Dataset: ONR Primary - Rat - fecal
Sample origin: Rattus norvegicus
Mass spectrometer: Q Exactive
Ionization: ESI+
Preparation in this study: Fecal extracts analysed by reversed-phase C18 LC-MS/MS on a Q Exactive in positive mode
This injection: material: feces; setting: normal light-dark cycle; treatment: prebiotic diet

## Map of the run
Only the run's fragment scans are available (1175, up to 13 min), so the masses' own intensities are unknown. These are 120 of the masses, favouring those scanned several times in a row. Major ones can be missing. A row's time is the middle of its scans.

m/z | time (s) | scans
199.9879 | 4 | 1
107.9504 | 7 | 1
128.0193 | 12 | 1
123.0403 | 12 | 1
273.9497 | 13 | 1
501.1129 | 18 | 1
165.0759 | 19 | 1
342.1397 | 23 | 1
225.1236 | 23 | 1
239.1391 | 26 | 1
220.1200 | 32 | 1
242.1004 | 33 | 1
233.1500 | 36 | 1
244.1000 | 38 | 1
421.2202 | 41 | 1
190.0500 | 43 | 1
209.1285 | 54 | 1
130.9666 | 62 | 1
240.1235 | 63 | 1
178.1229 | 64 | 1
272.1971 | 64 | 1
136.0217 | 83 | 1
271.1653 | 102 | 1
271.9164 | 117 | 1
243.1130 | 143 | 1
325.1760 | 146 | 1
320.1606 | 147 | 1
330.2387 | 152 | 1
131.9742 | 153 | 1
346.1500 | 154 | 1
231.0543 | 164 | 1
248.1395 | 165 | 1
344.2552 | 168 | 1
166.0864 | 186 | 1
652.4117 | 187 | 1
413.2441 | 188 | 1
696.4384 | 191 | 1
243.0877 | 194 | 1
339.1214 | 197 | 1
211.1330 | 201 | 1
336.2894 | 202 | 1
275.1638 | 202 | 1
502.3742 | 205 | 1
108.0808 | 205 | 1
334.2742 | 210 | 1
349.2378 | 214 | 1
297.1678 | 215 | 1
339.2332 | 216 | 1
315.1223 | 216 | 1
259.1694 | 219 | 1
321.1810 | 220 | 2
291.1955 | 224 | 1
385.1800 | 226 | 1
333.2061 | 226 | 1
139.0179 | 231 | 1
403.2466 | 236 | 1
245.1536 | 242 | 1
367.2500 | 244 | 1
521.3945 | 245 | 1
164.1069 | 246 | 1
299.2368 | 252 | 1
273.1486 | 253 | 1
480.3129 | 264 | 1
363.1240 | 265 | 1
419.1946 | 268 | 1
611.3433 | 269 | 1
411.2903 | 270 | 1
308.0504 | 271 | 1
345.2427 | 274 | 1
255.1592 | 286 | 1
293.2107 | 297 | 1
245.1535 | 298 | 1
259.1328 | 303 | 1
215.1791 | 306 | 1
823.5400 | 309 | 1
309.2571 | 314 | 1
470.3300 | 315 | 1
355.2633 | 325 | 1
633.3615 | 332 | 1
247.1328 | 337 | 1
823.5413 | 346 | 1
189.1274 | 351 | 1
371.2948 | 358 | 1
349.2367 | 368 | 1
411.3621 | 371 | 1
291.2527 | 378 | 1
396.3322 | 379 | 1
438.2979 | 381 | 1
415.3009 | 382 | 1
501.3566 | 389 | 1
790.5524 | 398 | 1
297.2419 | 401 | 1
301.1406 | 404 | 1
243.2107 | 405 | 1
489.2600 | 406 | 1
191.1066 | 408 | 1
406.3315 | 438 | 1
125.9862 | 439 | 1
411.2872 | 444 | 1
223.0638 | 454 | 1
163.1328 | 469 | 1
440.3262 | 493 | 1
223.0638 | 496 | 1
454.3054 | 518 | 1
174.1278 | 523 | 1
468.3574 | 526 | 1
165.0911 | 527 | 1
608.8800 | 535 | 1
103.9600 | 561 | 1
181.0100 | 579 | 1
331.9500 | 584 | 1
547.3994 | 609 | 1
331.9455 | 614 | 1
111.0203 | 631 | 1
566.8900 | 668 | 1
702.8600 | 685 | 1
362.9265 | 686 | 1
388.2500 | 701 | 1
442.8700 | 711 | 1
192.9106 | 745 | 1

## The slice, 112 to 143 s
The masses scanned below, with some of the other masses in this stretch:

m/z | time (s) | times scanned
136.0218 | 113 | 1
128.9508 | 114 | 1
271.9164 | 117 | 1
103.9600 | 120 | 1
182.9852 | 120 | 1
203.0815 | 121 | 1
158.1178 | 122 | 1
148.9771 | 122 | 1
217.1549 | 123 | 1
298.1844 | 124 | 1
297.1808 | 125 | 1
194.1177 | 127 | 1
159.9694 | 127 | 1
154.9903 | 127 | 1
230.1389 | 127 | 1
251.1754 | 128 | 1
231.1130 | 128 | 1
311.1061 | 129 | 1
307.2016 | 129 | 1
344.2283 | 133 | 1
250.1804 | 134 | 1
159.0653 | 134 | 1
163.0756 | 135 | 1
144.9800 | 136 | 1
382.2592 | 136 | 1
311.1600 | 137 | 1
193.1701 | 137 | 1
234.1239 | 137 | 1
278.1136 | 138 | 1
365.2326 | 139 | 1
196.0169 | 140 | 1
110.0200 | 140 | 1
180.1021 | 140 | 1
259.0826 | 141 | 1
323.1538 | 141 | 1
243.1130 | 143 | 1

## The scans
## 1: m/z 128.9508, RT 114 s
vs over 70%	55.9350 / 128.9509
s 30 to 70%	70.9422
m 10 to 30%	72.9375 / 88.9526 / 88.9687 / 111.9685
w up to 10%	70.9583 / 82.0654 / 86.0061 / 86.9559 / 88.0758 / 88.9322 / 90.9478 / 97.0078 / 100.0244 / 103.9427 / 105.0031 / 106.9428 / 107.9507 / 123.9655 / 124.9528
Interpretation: Reads as inorganic or metal-containing ion.

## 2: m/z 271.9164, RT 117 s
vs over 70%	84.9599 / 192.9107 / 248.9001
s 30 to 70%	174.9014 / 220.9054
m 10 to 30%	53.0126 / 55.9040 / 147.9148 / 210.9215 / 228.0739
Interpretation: Reads as inorganic or metal-containing ion.

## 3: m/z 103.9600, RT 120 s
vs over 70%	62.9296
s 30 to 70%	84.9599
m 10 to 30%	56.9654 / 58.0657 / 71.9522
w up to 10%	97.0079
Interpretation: Reads as inorganic or metal-containing ion.

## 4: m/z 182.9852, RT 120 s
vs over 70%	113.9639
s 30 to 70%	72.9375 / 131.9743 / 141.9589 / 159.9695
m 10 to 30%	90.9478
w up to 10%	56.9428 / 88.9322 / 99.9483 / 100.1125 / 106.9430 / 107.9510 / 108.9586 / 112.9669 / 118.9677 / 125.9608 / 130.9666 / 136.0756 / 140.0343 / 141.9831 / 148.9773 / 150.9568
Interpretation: Reads as inorganic or metal-containing ion.

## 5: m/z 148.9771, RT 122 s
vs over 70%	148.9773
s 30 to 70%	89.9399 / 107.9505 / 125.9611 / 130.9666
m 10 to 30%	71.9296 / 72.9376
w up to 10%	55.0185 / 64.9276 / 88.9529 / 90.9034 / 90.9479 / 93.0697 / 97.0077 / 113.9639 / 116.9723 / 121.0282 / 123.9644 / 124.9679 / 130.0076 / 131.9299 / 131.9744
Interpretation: Reads as inorganic or metal-containing ion.

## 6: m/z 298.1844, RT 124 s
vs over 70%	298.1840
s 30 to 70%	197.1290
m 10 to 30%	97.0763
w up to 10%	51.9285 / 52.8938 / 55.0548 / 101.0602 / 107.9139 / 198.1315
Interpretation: Small ions: 101.0602 C5H9O2+, 97.0763 C5H9N2+, 55.0548 C4H7+. No confident formula. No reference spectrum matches.

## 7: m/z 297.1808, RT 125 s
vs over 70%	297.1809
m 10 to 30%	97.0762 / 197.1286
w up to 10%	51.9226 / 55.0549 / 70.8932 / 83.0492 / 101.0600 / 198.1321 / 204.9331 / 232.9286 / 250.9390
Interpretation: Best ion formula, uncertain: C15H25N2O4+.

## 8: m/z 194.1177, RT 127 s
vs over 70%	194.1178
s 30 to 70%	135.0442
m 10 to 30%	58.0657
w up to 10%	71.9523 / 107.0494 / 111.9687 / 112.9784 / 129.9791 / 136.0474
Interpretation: Neutral losses: C3H9N to 135.0442. Tentatively (4-carboxyphenyl)methyl-trimethylazanium, C[N+](C)(C)Cc1ccc(C(=O)O)cc1 or a related isomer (C11H16NO2, [M]+).
Chance of each structure for C11H16NO2 [M]+:
(4-carboxyphenyl)methyl-trimethylazanium, C[N+](C)(C)Cc1ccc(C(=O)O)cc1, p=48%
(3-carboxyphenyl)methyl-trimethylazanium, C[N+](C)(C)Cc1cccc(C(=O)O)c1, p=6%
none of these, p=46%

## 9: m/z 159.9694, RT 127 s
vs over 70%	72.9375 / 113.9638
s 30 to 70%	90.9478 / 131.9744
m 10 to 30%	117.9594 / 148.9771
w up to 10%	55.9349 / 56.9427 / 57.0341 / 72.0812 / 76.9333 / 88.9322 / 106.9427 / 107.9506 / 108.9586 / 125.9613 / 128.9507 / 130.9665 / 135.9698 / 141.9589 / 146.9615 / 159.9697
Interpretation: Reads as inorganic or metal-containing ion.

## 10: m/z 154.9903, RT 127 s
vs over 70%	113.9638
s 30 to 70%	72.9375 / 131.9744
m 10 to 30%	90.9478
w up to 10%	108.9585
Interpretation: Reads as inorganic or metal-containing ion.

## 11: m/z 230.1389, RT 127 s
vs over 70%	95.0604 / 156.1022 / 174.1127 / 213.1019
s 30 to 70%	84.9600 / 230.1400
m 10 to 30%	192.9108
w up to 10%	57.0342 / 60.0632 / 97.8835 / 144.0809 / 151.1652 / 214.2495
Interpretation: Best ion formula, uncertain: C11H20NO4+. Another ion of the same compound would help confirm this. Much of the strong signal is not assigned to this ion.

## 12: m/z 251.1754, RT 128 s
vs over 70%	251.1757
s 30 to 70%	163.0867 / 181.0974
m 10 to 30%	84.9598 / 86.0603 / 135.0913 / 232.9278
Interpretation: Likely formula C14H22N2O2 ([M+H]+, ion C14H23N2O2+). Class: Benzene and substituted derivatives.

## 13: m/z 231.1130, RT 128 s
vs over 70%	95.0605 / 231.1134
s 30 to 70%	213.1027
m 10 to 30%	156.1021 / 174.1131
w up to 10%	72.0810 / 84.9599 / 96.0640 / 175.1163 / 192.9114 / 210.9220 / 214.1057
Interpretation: Neutral losses: H2O to 213.1027. Likely formula C13H14N2O2 ([M+H]+, ion C13H15N2O2+).

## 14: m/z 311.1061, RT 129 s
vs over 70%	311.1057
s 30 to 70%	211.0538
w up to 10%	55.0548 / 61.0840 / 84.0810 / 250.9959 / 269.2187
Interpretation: Small ions: 84.0810 C5H10N+, 55.0548 C4H7+. Ranked ion formulas (unconfirmed): C14H19N2O4S+ 0.45. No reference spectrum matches.

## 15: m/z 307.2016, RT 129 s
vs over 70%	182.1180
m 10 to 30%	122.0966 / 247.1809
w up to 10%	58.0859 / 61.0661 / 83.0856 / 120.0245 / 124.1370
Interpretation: Neutral losses: C2H4O2 to 247.1809. Fragment formulas: 182.1180 C10H16NO2+, 122.0966 C8H12N+. Likely formula C17H26N2O3 ([M+H]+, ion C17H27N2O3+).

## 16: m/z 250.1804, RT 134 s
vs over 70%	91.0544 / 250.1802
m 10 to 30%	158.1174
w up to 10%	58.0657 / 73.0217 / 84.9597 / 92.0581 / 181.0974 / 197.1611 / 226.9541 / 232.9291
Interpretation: Likely formula C15H24NO2 ([M]+, ion C15H24NO2+).
Chance of each structure for C15H24NO2 [M]+:
C[N+](C)(CCCCCC(=O)O)Cc1ccccc1 (in silico), p=23%
none of these, p=77%

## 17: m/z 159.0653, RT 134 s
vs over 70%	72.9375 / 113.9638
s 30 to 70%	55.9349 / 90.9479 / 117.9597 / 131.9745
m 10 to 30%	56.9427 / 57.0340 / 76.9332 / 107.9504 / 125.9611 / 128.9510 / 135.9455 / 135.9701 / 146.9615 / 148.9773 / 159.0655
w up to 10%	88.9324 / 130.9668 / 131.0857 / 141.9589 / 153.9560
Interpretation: Best ion formula, uncertain: C7H11O4+. The call may need more than this one scan. Much of the strong signal is not assigned to this ion.

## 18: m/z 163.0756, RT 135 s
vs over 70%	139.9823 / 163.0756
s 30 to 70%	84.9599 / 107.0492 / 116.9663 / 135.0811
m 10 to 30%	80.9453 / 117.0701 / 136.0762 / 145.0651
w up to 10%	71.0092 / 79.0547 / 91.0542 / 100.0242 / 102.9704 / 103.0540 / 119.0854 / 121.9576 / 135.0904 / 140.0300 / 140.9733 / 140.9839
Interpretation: Neutral losses: H2O to 145.0651, CO to 135.0811, CH2O2 to 117.0701. Fragment formulas: 145.0651 C10H9O+, 135.0811 C9H11O+, 117.0701 C9H9+, 107.0492 C7H7O+. The ion is C10H11O2+. Much of the strong signal is not assigned to this ion.

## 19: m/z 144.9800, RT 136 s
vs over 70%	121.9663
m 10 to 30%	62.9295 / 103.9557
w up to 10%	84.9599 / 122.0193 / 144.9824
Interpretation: Reads as inorganic or metal-containing ion.

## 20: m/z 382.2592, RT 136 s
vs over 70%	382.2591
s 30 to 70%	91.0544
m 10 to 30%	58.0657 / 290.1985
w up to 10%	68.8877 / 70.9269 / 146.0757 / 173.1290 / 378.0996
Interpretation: Best ion formula, uncertain: C21H36NO5+. This scan alone may not settle the call.

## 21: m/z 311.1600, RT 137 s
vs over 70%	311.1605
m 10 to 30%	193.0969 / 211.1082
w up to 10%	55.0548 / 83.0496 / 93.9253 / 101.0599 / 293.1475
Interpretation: Likely formula C15H22N2O5 ([M+H]+, ion C15H23N2O5+). This scan alone may not settle the call.

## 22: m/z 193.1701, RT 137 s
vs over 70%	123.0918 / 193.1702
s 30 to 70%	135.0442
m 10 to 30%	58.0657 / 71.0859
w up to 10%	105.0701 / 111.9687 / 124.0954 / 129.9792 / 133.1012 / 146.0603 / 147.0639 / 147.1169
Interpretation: Best ion formula, uncertain: C12H21N2+.

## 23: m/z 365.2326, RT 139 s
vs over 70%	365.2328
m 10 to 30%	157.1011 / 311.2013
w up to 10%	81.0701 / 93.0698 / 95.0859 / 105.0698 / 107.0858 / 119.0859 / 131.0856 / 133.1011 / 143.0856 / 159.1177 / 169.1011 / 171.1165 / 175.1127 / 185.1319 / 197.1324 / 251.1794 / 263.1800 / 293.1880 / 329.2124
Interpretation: Neutral losses: 2 H2O to 329.2124, 3 H2O to 311.2013. Fragment formulas: 329.2124 C21H29O3+, 311.2013 C21H27O2+, 157.1011 C12H13+. Likely formula C21H32O5 ([M+H]+, ion C21H33O5+).

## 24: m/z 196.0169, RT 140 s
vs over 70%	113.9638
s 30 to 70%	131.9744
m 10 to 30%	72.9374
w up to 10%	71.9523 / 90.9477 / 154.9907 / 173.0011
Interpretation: Reads as inorganic or metal-containing ion.

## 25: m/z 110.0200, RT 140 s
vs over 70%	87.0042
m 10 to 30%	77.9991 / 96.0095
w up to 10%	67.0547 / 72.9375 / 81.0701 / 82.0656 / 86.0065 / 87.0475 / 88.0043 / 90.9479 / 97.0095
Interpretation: Reads as inorganic or metal-containing ion. This scan alone may not settle the call.

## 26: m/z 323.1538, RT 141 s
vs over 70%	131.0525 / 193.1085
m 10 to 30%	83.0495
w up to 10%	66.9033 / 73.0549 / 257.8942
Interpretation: Ranked ion formulas (unconfirmed): C15H23N4O2S+ 0.52. The first would be C15H22N4O2S as [M+H]+. Assuming C15H23N4O2S+: assigned product ions: 193.1085 C9H13N4O+, 131.0525 C6H11OS+, 83.0495 C5H7O+. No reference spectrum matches.

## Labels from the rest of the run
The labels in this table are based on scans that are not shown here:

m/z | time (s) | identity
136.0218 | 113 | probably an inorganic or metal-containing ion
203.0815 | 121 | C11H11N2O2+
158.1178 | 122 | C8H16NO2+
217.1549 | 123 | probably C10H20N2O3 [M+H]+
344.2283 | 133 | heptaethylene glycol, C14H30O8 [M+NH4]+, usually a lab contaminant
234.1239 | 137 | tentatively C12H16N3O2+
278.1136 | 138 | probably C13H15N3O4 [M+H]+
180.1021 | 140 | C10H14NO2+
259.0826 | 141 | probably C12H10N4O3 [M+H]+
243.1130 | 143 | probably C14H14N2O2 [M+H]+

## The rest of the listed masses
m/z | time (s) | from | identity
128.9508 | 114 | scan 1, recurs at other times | probably an inorganic or metal-containing ion (perhaps background, or a peak's tail)
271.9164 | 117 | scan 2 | probably an inorganic or metal-containing ion
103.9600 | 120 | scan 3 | probably an inorganic or metal-containing ion
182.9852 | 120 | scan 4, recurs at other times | probably an inorganic or metal-containing ion (perhaps background, or a peak's tail)
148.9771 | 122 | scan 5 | probably an inorganic or metal-containing ion
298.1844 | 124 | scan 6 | unknown
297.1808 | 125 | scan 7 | tentatively C15H25N2O4+
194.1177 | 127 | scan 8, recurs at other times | tentatively (4-carboxyphenyl)methyl-trimethylazanium or an isomer, C11H16NO2 [M]+, usually a lab contaminant (perhaps background, or a peak's tail)
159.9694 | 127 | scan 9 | probably an inorganic or metal-containing ion
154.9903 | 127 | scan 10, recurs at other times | probably an inorganic or metal-containing ion (perhaps background, or a peak's tail)
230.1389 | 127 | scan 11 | tentatively C11H20NO4+ (the spectrum may be mixed)
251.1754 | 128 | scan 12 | probably C14H22N2O2 [M+H]+
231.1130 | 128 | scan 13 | probably C13H14N2O2 [M+H]+
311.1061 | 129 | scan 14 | unknown
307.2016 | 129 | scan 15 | probably C17H26N2O3 [M+H]+
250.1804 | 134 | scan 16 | probably C15H24NO2 [M]+
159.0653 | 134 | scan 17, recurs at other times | tentatively C7H11O4+ (the spectrum may be mixed) (perhaps background, or a peak's tail)
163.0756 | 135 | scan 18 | probably C10H11O2+ (the spectrum may be mixed)
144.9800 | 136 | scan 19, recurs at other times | probably an inorganic or metal-containing ion (perhaps background, or a peak's tail)
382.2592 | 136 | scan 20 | tentatively C21H36NO5+
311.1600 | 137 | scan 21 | probably C15H22N2O5 [M+H]+
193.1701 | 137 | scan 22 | tentatively C12H21N2+
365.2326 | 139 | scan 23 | probably C21H32O5 [M+H]+
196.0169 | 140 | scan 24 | probably an inorganic or metal-containing ion
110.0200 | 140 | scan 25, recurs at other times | probably an inorganic or metal-containing ion (perhaps background, or a peak's tail)
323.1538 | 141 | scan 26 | unknown